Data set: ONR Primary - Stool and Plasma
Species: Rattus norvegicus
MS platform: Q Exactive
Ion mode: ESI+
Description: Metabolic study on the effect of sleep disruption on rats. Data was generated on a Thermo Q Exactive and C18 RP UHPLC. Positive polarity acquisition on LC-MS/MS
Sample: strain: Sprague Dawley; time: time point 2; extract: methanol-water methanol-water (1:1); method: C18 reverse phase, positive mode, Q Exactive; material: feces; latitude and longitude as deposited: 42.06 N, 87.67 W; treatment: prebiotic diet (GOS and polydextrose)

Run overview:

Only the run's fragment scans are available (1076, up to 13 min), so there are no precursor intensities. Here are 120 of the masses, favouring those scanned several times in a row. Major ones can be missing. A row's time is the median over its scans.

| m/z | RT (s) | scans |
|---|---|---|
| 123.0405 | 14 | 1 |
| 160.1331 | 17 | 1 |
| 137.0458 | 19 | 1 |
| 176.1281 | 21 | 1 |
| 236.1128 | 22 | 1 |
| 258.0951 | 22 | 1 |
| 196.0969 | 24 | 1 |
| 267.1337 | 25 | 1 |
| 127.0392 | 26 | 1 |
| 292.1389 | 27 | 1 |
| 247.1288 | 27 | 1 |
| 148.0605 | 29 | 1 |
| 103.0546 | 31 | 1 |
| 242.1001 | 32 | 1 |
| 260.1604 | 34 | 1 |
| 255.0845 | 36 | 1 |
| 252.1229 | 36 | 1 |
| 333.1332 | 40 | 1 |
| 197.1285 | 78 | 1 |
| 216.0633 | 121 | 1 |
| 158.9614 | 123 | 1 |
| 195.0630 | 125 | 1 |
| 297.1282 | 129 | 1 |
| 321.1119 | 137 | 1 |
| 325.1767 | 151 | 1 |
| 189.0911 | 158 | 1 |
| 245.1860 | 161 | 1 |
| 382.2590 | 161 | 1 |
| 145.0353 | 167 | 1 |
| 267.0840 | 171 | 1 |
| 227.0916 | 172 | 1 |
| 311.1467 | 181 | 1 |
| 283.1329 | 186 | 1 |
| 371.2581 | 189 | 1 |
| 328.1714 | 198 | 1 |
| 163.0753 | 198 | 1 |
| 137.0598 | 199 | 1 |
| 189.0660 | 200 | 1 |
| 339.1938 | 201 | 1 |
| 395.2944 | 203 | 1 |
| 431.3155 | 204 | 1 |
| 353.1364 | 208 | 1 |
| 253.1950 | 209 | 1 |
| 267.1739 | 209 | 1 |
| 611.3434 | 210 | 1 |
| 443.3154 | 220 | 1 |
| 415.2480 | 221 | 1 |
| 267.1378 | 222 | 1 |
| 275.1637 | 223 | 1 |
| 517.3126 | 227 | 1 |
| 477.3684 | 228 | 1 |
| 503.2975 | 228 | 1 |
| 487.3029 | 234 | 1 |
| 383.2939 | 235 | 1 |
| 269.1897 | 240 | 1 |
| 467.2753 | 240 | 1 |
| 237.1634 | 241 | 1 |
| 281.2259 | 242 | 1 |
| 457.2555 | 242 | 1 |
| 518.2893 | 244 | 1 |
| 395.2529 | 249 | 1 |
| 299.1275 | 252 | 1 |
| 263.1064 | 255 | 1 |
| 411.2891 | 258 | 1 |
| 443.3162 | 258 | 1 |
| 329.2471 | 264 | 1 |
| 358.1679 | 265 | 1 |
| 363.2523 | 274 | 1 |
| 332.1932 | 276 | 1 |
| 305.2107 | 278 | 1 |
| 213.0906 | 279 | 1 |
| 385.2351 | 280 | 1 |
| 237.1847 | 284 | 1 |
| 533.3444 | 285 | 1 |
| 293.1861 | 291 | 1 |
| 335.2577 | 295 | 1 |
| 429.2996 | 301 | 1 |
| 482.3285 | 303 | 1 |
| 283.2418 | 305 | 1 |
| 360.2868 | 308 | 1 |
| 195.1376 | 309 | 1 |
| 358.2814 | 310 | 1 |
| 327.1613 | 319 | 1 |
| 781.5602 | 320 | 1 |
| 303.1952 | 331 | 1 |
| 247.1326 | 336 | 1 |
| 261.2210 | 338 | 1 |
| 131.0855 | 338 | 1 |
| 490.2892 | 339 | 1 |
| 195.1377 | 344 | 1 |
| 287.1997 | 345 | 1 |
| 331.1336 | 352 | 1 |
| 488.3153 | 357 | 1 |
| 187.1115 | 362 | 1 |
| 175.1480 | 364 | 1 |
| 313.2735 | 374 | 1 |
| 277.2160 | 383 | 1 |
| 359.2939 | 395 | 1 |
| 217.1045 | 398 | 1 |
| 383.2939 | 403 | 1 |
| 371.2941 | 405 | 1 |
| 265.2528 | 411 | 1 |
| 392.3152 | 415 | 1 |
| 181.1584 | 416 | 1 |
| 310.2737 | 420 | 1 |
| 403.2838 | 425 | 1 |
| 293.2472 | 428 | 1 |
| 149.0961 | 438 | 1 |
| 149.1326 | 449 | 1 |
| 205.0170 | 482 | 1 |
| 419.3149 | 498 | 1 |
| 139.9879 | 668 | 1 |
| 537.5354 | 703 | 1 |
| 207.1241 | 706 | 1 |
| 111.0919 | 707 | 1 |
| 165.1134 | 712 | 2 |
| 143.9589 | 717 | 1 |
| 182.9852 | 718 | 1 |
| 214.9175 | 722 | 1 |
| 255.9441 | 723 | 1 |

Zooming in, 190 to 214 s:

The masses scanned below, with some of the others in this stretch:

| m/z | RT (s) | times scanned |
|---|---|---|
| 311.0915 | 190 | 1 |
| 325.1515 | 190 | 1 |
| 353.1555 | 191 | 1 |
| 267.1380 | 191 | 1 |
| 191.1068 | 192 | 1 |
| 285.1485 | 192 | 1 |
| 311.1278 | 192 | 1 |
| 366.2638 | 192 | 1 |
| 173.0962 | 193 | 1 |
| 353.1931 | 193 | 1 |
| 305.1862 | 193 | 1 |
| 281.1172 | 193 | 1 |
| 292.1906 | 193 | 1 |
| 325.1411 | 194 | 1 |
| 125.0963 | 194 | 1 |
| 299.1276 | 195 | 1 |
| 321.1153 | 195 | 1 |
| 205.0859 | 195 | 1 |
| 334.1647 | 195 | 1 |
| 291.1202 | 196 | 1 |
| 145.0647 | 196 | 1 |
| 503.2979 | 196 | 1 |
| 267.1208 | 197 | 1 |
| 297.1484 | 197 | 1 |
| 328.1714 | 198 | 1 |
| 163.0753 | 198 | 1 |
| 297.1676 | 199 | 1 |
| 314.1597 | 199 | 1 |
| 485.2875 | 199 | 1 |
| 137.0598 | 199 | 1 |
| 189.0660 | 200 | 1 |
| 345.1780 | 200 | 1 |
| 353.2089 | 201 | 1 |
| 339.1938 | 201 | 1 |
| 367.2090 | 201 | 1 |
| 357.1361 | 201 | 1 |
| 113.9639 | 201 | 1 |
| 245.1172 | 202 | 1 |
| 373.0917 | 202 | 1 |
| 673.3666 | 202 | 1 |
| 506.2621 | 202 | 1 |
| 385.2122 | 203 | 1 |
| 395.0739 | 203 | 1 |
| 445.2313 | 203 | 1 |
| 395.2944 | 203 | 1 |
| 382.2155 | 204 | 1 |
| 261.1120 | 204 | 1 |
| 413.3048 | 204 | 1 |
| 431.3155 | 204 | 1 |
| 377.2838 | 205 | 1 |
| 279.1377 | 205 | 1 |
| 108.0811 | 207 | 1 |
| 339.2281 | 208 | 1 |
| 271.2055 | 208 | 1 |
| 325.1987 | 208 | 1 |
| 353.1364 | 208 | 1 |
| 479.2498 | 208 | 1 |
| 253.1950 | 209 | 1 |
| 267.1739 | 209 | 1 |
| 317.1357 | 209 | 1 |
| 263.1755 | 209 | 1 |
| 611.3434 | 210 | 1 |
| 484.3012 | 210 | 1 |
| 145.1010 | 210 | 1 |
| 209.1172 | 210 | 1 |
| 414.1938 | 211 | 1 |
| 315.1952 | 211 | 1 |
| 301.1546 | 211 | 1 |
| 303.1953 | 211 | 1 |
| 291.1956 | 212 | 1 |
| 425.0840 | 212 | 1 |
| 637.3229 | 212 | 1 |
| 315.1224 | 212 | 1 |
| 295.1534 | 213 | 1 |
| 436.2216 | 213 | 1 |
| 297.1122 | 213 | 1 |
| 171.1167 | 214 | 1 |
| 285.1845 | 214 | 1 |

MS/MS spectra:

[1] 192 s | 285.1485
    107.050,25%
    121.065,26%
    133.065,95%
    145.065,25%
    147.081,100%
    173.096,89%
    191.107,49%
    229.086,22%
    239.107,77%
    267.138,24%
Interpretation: Level 4: C18H21O3+.
Peak formulas, by exact mass: 267.138 C18H19O2+ (loss of H2O); 239.107 C16H15O2+ (loss of C2H6O); 229.086 C14H13O3+ (loss of C4H8); 191.107 C12H15O2+ (loss of C6H6O); 173.096 C12H13O+; 147.081 C10H11O+; 145.065 C10H9O+; 133.065 C9H9O+; 121.065 C8H9O+; 107.050 C7H7O+

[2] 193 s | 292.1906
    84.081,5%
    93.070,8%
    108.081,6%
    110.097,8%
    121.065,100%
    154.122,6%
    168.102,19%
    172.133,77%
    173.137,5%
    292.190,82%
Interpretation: Composition C17H26NO3+; not identified further.
Peak formulas, by exact mass: 292.190 precursor; 172.133 C9H18NO2+; 168.102 C9H14NO2+; 154.122 C9H16NO+; 121.065 C8H9O+; 110.097 C7H12N+; 108.081 C7H10N+; 93.070 C7H9+; 84.081 C5H10N+

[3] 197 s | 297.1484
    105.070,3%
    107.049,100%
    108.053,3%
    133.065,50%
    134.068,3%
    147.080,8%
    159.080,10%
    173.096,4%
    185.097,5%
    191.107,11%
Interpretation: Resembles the [M+H-H2O]+ spectrum of Enterodiol (OCC(Cc1cccc(O)c1)C(CO)Cc1cccc(O)c1, m/z 285.1485); the precursor differs by +C. That gives C19H21O3+. The formula is firmer than the structure.
Peak formulas, by exact mass: 185.097 C13H13O+; 173.096 C12H13O+; 159.080 C11H11O+; 147.080 C10H11O+; 133.065 C9H9O+; 107.049 C7H7O+; 105.070 C8H9+

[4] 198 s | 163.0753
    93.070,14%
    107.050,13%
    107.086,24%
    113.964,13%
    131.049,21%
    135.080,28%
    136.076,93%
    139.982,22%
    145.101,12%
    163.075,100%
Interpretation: Composition C10H11O2+; not identified further.

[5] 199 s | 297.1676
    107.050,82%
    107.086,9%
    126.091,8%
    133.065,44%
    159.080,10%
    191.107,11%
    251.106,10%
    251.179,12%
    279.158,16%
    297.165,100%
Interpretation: Losses from the precursor: H2O to 279.158. Small ions: 126.091 C7H12NO+, 107.086 C8H11+.

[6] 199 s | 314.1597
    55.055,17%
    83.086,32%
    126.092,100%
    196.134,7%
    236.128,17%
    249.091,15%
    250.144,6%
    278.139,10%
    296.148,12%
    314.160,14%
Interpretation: Composition C15H24NO6+; not identified further. A better scan would help confirm this.
Peak formulas, by exact mass: 314.160 precursor; 278.139 C15H20NO4+ (loss of 2 H2O); 250.144 C14H20NO3+ (loss of CH2O2 + H2O); 236.128 C13H18NO3+ (loss of C2H6O3); 196.134 C11H18NO2+; 126.092 C7H12NO+; 83.086 C6H11+; 55.055 C4H7+

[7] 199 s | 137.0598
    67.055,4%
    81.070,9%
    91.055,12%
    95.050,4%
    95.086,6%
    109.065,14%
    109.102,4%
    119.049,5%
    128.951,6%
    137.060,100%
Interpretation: Ion C8H9O2+, likely [M+H]+ of C8H8O2; structure open.
Peak formulas, by exact mass: 137.060 precursor; 119.049 C8H7O+ (loss of H2O); 109.065 C7H9O+ (loss of CO); 95.050 C6H7O+ (loss of C2H2O); 91.055 C7H7+ (loss of CH2O2); 81.070 C6H9+ (loss of C2O2); 67.055 C5H7+ (loss of C3H2O2)
Candidates for C8H8O2 [M+H]+, with the chance of each: 4-ethylcyclohexa-3,5-diene-1,2-dione, CCC1=CC(=O)C(=O)C=C1 (0.05); 3-ethylcyclohexa-3,5-diene-1,2-dione, CCC1=CC=CC(=O)C1=O (0.05); 2,6-Dimethylbenzoquinone, CC1=CC(=O)C=C(C)C1=O (0.04); something else (0.86)

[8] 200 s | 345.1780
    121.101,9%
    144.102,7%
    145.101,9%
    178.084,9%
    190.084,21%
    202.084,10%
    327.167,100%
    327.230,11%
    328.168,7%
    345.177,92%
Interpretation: Losses from the precursor: H2O to 327.167. Small ions: 145.101 C11H13+, 144.102 C7H14NO2+, 121.101 C9H13+.

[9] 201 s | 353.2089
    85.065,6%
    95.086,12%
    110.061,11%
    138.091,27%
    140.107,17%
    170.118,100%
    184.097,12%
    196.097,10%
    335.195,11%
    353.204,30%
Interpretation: Composition C21H30NaO3+; not identified further. This ion alone may not settle the call. Much of the strong signal is not assigned to this ion.

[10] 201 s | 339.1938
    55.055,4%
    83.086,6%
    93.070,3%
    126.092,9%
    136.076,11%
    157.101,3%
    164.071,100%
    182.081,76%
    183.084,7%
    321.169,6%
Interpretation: Best ion formula, uncertain: C20H28NaO3+. This ion alone may not settle the call. Much of the strong signal is not assigned to this ion.

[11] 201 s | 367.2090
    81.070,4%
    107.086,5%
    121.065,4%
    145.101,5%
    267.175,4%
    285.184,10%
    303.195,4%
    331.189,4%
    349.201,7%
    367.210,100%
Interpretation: Best ion formula, uncertain: C18H32NaO6+.
Peak formulas, by exact mass: 367.210 precursor; 145.101 C11H13+; 121.065 C8H9O+; 107.086 C8H11+; 81.070 C6H9+

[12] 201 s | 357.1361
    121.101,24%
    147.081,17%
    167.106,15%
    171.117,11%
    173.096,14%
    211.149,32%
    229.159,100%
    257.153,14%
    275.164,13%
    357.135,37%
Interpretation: Ion C17H25O6S+, likely [M+H]+ of C17H24O6S; structure open.
Peak formulas, by exact mass: 357.135 precursor; 275.164 C17H23O3+ (loss of H2O3S); 257.153 C17H21O2+; 229.159 C16H21O+; 211.149 C16H19+; 173.096 C12H13O+; 171.117 C13H15+; 167.106 C10H15O2+; 147.081 C10H11O+; 121.101 C9H13+

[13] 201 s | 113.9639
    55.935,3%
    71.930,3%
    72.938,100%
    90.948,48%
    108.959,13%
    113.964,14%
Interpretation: Likely iron adduct ion: FeC2H4NO+.

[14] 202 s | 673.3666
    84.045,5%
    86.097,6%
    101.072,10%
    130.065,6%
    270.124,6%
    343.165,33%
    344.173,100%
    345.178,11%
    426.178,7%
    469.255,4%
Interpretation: Ion C32H49N8O8+, likely [M+H]+ of C32H48N8O8; structure open. Class: Polypeptides. A better scan would help confirm this.
Peak formulas, by exact mass: 426.178 C21H24N5O5+; 344.173 C17H22N5O3+; 343.165 C19H23N2O4+; 270.124 C15H16N3O2+; 130.065 C9H8N+; 101.072 C4H9N2O+; 86.097 C5H12N+; 84.045 C4H6NO+

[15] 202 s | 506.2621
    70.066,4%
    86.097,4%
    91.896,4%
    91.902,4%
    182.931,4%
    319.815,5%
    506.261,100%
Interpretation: Composition C27H37N3NaO5+; not identified further. This ion alone may not settle the call.

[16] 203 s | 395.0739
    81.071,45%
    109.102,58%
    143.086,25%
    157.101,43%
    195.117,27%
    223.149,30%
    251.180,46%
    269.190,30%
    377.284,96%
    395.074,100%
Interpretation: Small ions: 157.101 C12H13+, 143.086 C11H11+, 109.102 C8H13+, 81.071 C6H9+.

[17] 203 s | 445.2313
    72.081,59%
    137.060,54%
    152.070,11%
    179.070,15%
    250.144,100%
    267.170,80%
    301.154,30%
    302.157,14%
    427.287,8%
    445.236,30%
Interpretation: Tentatively JBIR-94, COc1cc(CCC(=O)NCCCCNC(=O)CCc2ccc(O)c(OC)c2)ccc1O (C24H32N2O6, [M+H]+). Class: Phenols.
Peak formulas, by exact mass: 445.236 precursor; 301.154 C17H21N2O3+; 267.170 C14H23N2O3+; 250.144 C14H20NO3+; 179.070 C10H11O3+; 152.070 C8H10NO2+; 137.060 C8H9O2+; 72.081 C4H10N+
Candidates for C24H32N2O6 [M+H]+, with the chance of each: JBIR-94, COc1cc(CCC(=O)NCCCCNC(=O)CCc2ccc(O)c(OC)c2)ccc1O (0.67); something else (0.33)

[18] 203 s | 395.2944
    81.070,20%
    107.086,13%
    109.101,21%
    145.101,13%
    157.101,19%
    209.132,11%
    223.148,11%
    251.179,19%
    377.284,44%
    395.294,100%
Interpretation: Composition C27H39O2+; not identified further. Class: Steroids and steroid derivatives.
Peak formulas, by exact mass: 395.294 precursor; 377.284 C27H37O+ (loss of H2O); 251.179 C19H23+; 223.148 C17H19+; 209.132 C16H17+; 157.101 C12H13+; 145.101 C11H13+; 109.101 C8H13+; 107.086 C8H11+; 81.070 C6H9+

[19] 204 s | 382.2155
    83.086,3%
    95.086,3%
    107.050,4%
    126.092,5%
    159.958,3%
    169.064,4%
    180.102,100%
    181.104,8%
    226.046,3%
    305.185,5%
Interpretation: Candidate ion formulas, none certain: C19H32N3O3S+ 0.60. If right, neutral C19H31N3O3S, [M+H]+. If C19H32N3O3S+: fragments: 180.102 C10H14NO2+, 126.092 C7H12NO+.

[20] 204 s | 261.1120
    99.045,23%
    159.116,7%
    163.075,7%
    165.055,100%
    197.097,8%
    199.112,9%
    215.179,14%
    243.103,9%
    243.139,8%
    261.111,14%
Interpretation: Composition C15H17O4+; not identified further.
Peak formulas, by exact mass: 261.111 precursor; 199.112 C14H15O+ (loss of CH2O3); 197.097 C14H13O+ (loss of CH2O2 + H2O); 165.055 C9H9O3+ (loss of C6H8O); 163.075 C10H11O2+ (loss of C5H6O2); 159.116 C12H15+; 99.045 C5H7O2+

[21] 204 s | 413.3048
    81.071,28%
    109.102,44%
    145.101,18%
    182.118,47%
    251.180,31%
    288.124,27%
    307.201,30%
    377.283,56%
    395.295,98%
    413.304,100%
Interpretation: Ion C27H41O3+, likely [M+H-2H2O]+ of C27H44O5; structure open. Class: Steroids and steroid derivatives.
Peak formulas, by exact mass: 413.304 precursor; 395.295 C27H39O2+ (loss of H2O); 377.283 C27H37O+ (loss of 2 H2O); 251.180 C19H23+; 145.101 C11H13+; 109.102 C8H13+; 81.071 C6H9+

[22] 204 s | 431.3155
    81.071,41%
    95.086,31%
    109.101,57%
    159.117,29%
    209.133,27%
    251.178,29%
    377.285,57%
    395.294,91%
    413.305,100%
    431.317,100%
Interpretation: Elutes with scan 21, and the two masses fit one molecule, C27H44O5, as [M+H-2H2O]+ there and [M+H-H2O]+ here. The ion is then C27H43O4+.
Peak formulas, by exact mass: 431.317 precursor; 413.305 C27H41O3+ (loss of H2O); 395.294 C27H39O2+ (loss of 2 H2O); 377.285 C27H37O+ (loss of 3 H2O); 209.133 C16H17+; 159.117 C12H15+; 109.101 C8H13+; 95.086 C7H11+; 81.071 C6H9+

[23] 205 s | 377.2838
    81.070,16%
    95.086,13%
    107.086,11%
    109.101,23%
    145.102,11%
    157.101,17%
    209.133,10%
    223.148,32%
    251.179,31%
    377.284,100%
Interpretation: Composition C27H37O+; not identified further. Class: Steroids and steroid derivatives.
Peak formulas, by exact mass: 377.284 precursor; 251.179 C19H23+; 223.148 C17H19+; 209.133 C16H17+; 157.101 C12H13+; 145.102 C11H13+; 109.101 C8H13+; 107.086 C8H11+; 95.086 C7H11+; 81.070 C6H9+

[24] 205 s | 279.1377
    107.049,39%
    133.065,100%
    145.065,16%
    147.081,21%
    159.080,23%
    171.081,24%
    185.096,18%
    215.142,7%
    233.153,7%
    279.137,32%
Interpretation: Composition C19H19O2+; not identified further.
Peak formulas, by exact mass: 279.137 precursor; 185.096 C13H13O+ (loss of C6H6O); 171.081 C12H11O+; 159.080 C11H11O+; 147.081 C10H11O+; 145.065 C10H9O+; 133.065 C9H9O+; 107.049 C7H7O+

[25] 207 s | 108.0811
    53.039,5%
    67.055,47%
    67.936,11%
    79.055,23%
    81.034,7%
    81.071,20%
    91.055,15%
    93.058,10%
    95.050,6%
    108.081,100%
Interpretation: Composition C7H10N+; not identified further.
Peak formulas, by exact mass: 108.081 precursor; 93.058 C6H7N+•; 91.055 C7H7+ (loss of NH3); 81.071 C6H9+ (loss of HCN); 79.055 C6H7+ (loss of CH3N); 67.055 C5H7+ (loss of C2H3N); 53.039 C4H5+ (loss of C3H5N)

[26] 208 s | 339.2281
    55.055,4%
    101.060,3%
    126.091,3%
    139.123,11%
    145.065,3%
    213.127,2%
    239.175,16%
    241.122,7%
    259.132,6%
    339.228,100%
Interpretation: Best ion formula, uncertain: C18H31N2O4+. A better scan would help confirm this.
Peak formulas, by exact mass: 339.228 precursor; 239.175 C13H23N2O2+; 213.127 C15H17O+; 145.065 C10H9O+; 139.123 C8H15N2+; 126.091 C7H12NO+; 101.060 C5H9O2+; 55.055 C4H7+

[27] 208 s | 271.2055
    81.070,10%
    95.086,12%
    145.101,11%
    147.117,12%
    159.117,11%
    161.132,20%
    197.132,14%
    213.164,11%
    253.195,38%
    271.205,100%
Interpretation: Composition C19H27O+; not identified further. Class: Steroids and steroid derivatives.
Peak formulas, by exact mass: 271.205 precursor; 253.195 C19H25+ (loss of H2O); 213.164 C16H21+ (loss of C3H6O); 197.132 C15H17+ (loss of C4H10O); 161.132 C12H17+; 159.117 C12H15+; 147.117 C11H15+; 145.101 C11H13+; 95.086 C7H11+; 81.070 C6H9+

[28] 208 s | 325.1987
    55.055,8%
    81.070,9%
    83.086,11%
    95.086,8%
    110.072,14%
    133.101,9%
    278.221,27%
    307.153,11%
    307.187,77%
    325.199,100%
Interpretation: Small ions: 133.101 C10H13+, 110.072 C5H8N3+, 95.086 C7H11+, 81.070 C6H9+.

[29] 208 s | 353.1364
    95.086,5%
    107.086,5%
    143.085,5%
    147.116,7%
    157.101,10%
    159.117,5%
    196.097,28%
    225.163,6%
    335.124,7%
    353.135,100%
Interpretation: Best ion formula, uncertain: C19H22NaO5+. This ion alone may not settle the call.
Peak formulas, by exact mass: 353.135 precursor; 225.163 C17H21+; 159.117 C12H15+; 157.101 C12H13+; 147.116 C11H15+; 143.085 C11H11+; 107.086 C8H11+; 95.086 C7H11+

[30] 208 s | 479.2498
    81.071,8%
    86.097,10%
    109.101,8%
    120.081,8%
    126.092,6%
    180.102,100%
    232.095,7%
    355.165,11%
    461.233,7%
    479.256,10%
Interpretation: Small ions: 126.092 C7H12NO+, 120.081 C8H10N+, 109.101 C8H13+. Candidate ion formulas, none certain: C23H35N4O7+ 0.17.

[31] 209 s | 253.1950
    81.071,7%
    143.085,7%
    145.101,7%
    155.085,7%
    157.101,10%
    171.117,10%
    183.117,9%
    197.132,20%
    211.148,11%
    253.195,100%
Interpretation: Composition C19H25+; not identified further.
Peak formulas, by exact mass: 253.195 precursor; 211.148 C16H19+ (loss of C3H6); 197.132 C15H17+ (loss of C4H8); 183.117 C14H15+ (loss of C5H10); 171.117 C13H15+ (loss of C6H10); 157.101 C12H13+ (loss of C7H12); 155.085 C12H11+ (loss of C7H14); 145.101 C11H13+; 143.085 C11H11+; 81.071 C6H9+

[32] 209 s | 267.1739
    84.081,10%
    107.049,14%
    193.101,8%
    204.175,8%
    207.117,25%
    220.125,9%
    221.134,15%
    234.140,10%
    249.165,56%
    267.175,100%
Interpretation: Precursor ion composition C19H23O+; no structure assigned.
Peak formulas, by exact mass: 267.175 precursor; 249.165 C19H21+ (loss of H2O); 234.140 C18H18+•; 221.134 C17H17+ (loss of C2H6O); 220.125 C17H16+•; 207.117 C16H15+ (loss of C3H8O); 193.101 C15H13+ (loss of C4H10O); 107.049 C7H7O+

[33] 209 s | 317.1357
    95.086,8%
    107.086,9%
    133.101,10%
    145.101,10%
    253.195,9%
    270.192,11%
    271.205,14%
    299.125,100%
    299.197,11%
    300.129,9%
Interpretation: Ion C16H22NaO5+, likely [M+Na]+ of C16H22O5; structure open.
Peak formulas, by exact mass: 299.125 C16H20NaO4+ (loss of H2O); 145.101 C11H13+; 133.101 C10H13+; 107.086 C8H11+; 95.086 C7H11+

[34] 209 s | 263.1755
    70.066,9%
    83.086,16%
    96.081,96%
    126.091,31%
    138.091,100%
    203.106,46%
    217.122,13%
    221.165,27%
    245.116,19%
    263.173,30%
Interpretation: Best ion formula, uncertain: C15H23N2O2+.
Peak formulas, by exact mass: 263.173 precursor; 221.165 C13H21N2O+ (loss of C2H2O); 217.122 C14H17O2+ (loss of CH6N2); 203.106 C13H15O2+ (loss of C2H8N2); 138.091 C8H12NO+; 126.091 C7H12NO+; 96.081 C6H10N+; 83.086 C6H11+; 70.066 C4H8N+

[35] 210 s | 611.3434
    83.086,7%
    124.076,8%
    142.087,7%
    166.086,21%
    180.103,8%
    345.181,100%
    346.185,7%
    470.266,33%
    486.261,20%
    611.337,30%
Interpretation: Ion C33H47N4O7+, likely [M+H]+ of C33H46N4O7; structure open. Class: Tetrapyrroles and derivatives.
Peak formulas, by exact mass: 486.261 C26H36N3O6+; 470.266 C26H36N3O5+; 345.181 C19H25N2O4+; 180.103 C10H14NO2+; 166.086 C9H12NO2+; 142.087 C7H12NO2+; 124.076 C7H10NO+; 83.086 C6H11+
Candidates for C33H46N4O7 [M+H]+, with the chance of each: CCC1C(C=C2NC(Cc3[nH]c(CC4NC(=O)C(C(C)O)=C4C)c(C)c3CCC(=O)O)=C(CCC(=O)O)C2C)NC(=O)C1C (0.09); CCC1C(CC2=NC(Cc3[nH]c(CC4NC(=O)C(CCO)=C4C)c(C)c3CCC(=O)O)C(CCC(=O)O)=C2C)NC(=O)C1C (in silico) (0.07); CCC1=C(C)C(Cc2[nH]c(Cc3[nH]c(CC4NC(=O)C(C)C4CCO)c(C)c3CCC(=O)O)c(CCC(=O)O)c2C)NC1=O (in silico) (0.04); something else (0.80)

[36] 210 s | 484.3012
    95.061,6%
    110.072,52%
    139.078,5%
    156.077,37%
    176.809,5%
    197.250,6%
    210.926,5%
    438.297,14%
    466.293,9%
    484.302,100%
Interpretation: Ion C24H42N3O7+, likely [M+H]+ of C24H41N3O7; structure open. Class: Carboxylic acids and derivatives.
Peak formulas, by exact mass: 484.302 precursor; 466.293 C24H40N3O6+ (loss of H2O); 438.297 C23H40N3O5+ (loss of CH2O2); 156.077 C6H10N3O2+; 110.072 C5H8N3+; 95.061 C5H7N2+
Candidates for C24H41N3O7 [M+H]+, with the chance of each: CC(CCCCCCCCCC(=O)NC(Cc1cnc[nH]1)C(=O)O)OC1OC(C)C(O)CC1O (in silico) (0.11); something else (0.89)

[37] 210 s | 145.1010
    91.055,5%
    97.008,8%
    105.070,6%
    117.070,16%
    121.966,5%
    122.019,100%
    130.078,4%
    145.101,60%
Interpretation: Composition C11H13+; not identified further. Much of the strong signal is not assigned to this ion.

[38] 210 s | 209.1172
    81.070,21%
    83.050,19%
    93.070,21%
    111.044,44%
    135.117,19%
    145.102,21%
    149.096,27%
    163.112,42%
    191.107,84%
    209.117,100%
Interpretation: Composition C12H17O3+; not identified further.
Peak formulas, by exact mass: 209.117 precursor; 191.107 C12H15O2+ (loss of H2O); 163.112 C11H15O+ (loss of CH2O2); 149.096 C10H13O+ (loss of C2H4O2); 145.102 C11H13+ (loss of CH2O2 + H2O); 135.117 C10H15+ (loss of C2H2O3); 111.044 C6H7O2+ (loss of C6H10O); 93.070 C7H9+; 83.050 C5H7O+; 81.070 C6H9+

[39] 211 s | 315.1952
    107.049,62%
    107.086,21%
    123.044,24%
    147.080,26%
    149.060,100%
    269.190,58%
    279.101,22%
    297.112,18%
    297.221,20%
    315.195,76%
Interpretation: Composition C20H27O3+; not identified further.
Peak formulas, by exact mass: 315.195 precursor; 269.190 C19H25O+ (loss of CH2O2); 149.060 C9H9O2+; 147.080 C10H11O+; 123.044 C7H7O2+; 107.086 C8H11+; 107.049 C7H7O+

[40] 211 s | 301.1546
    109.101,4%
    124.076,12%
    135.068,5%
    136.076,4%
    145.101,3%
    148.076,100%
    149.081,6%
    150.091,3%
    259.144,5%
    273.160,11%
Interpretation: Composition C17H21N2O3+; not identified further.
Peak formulas, by exact mass: 273.160 C16H21N2O2+ (loss of CO); 259.144 C15H19N2O2+ (loss of C2H2O); 148.076 C9H10NO+; 124.076 C7H10NO+

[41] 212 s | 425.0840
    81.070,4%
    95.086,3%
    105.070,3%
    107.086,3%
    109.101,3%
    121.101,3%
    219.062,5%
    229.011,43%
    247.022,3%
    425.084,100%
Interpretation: Best ion formula, uncertain: C20H18NaO9+.
Peak formulas, by exact mass: 425.084 precursor; 247.022 C10H8NaO6+; 229.011 C10H6NaO5+; 121.101 C9H13+; 109.101 C8H13+; 107.086 C8H11+; 105.070 C8H9+; 95.086 C7H11+; 81.070 C6H9+

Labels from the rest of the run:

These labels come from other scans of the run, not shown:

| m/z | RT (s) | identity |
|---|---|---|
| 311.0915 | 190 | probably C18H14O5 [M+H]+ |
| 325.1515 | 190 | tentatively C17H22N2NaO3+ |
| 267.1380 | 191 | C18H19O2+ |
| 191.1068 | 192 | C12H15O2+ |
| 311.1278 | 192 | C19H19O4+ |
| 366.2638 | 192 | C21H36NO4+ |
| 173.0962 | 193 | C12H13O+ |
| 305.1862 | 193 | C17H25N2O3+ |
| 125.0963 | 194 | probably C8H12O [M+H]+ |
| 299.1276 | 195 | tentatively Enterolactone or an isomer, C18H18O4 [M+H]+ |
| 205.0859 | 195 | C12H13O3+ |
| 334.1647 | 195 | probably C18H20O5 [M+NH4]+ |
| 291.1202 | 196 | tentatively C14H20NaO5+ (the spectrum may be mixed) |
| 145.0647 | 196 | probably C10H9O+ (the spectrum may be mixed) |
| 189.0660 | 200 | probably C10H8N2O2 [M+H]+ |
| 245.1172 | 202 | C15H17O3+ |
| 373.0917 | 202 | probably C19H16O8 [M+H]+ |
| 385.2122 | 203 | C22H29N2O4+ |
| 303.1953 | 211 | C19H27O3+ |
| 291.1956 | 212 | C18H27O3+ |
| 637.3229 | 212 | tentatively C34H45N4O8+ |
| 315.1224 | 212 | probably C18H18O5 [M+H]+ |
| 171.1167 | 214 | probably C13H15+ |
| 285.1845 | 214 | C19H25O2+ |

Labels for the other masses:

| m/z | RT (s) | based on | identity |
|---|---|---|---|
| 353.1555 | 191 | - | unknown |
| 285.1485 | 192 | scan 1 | C18H21O3+ |
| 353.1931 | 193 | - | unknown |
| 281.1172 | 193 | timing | probably [M+H-H2O]+ of the molecule that gives 299.1276 (tentatively Enterolactone or an isomer) |
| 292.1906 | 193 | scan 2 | C17H26NO3+ |
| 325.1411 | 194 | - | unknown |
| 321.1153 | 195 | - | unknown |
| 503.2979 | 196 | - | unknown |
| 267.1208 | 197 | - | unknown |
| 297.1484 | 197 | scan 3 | C19H21O3+ |
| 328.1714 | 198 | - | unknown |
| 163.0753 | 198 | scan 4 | probably C10H11O2+ |
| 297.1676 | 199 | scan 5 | unknown |
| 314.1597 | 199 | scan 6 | probably C15H24NO6+ |
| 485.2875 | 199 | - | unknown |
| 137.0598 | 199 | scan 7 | probably C8H8O2 [M+H]+ |
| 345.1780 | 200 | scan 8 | unknown |
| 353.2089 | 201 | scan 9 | probably C21H30NaO3+ (the spectrum may be mixed) |
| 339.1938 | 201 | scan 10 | tentatively C20H28NaO3+ (the spectrum may be mixed) |
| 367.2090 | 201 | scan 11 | tentatively C18H32NaO6+ |
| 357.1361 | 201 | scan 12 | probably C17H24O6S [M+H]+ |
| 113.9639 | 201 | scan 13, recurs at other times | probably an iron adduct ion (perhaps background, or a peak's tail) |
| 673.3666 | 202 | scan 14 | probably C32H48N8O8 [M+H]+ |
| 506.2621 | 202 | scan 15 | probably C27H37N3NaO5+ |
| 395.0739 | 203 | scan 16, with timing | probably [M+Na]+ of the molecule that gives 373.0917 (C19H16O8) |
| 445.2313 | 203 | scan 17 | tentatively JBIR-94, C24H32N2O6 [M+H]+ |
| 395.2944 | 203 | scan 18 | C27H39O2+ |
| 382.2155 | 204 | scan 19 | unknown |
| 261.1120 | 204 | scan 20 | C15H17O4+ |
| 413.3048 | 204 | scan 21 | probably C27H44O5 [M+H-2H2O]+ |
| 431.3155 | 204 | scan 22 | C27H43O4+ |
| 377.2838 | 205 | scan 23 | C27H37O+ |
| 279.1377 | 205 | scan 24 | C19H19O2+ |
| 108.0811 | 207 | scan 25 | C7H10N+ |
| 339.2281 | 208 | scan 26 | tentatively C18H31N2O4+ |
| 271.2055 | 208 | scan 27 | C19H27O+ |
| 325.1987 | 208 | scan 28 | unknown |
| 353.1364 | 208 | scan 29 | tentatively C19H22NaO5+ |
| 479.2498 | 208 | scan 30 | unknown |
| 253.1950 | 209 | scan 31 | C19H25+ |
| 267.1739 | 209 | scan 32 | C19H23O+ |
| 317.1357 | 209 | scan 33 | probably C16H22O5 [M+Na]+ |
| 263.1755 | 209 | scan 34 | tentatively C15H23N2O2+ |
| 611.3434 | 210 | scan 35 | probably C33H46N4O7 [M+H]+ |
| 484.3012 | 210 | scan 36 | probably C24H41N3O7 [M+H]+ |
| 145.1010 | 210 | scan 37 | probably C11H13+ (the spectrum may be mixed) |
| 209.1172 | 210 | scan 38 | C12H17O3+ |
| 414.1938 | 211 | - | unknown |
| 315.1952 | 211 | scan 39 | C20H27O3+ |
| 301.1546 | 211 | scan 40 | C17H21N2O3+ |
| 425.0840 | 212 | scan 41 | tentatively C20H18NaO9+ |
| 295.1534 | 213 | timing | probably [M+H]+ of the molecule that gives 317.1357 (C16H22O5) |
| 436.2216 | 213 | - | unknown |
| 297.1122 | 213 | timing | probably [M+H-H2O]+ of the molecule that gives 315.1224 (C18H18O5) |

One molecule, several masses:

- At 195 s, 2 masses probably come from one molecule, tentatively Enterolactone or an isomer (C18H18O4): 299.1276 [M+H]+ and 281.1172 [M+H-H2O]+.
- At 202 s, 2 masses probably come from one molecule, C19H16O8: 373.0917 [M+H]+ and 395.0739 [M+Na]+.
- At 209 s, 2 masses probably come from one molecule, C16H22O5: 317.1357 [M+Na]+ and 295.1534 [M+H]+.
- At 212 s, 2 masses probably come from one molecule, C18H18O5: 315.1224 [M+H]+ and 297.1122 [M+H-H2O]+.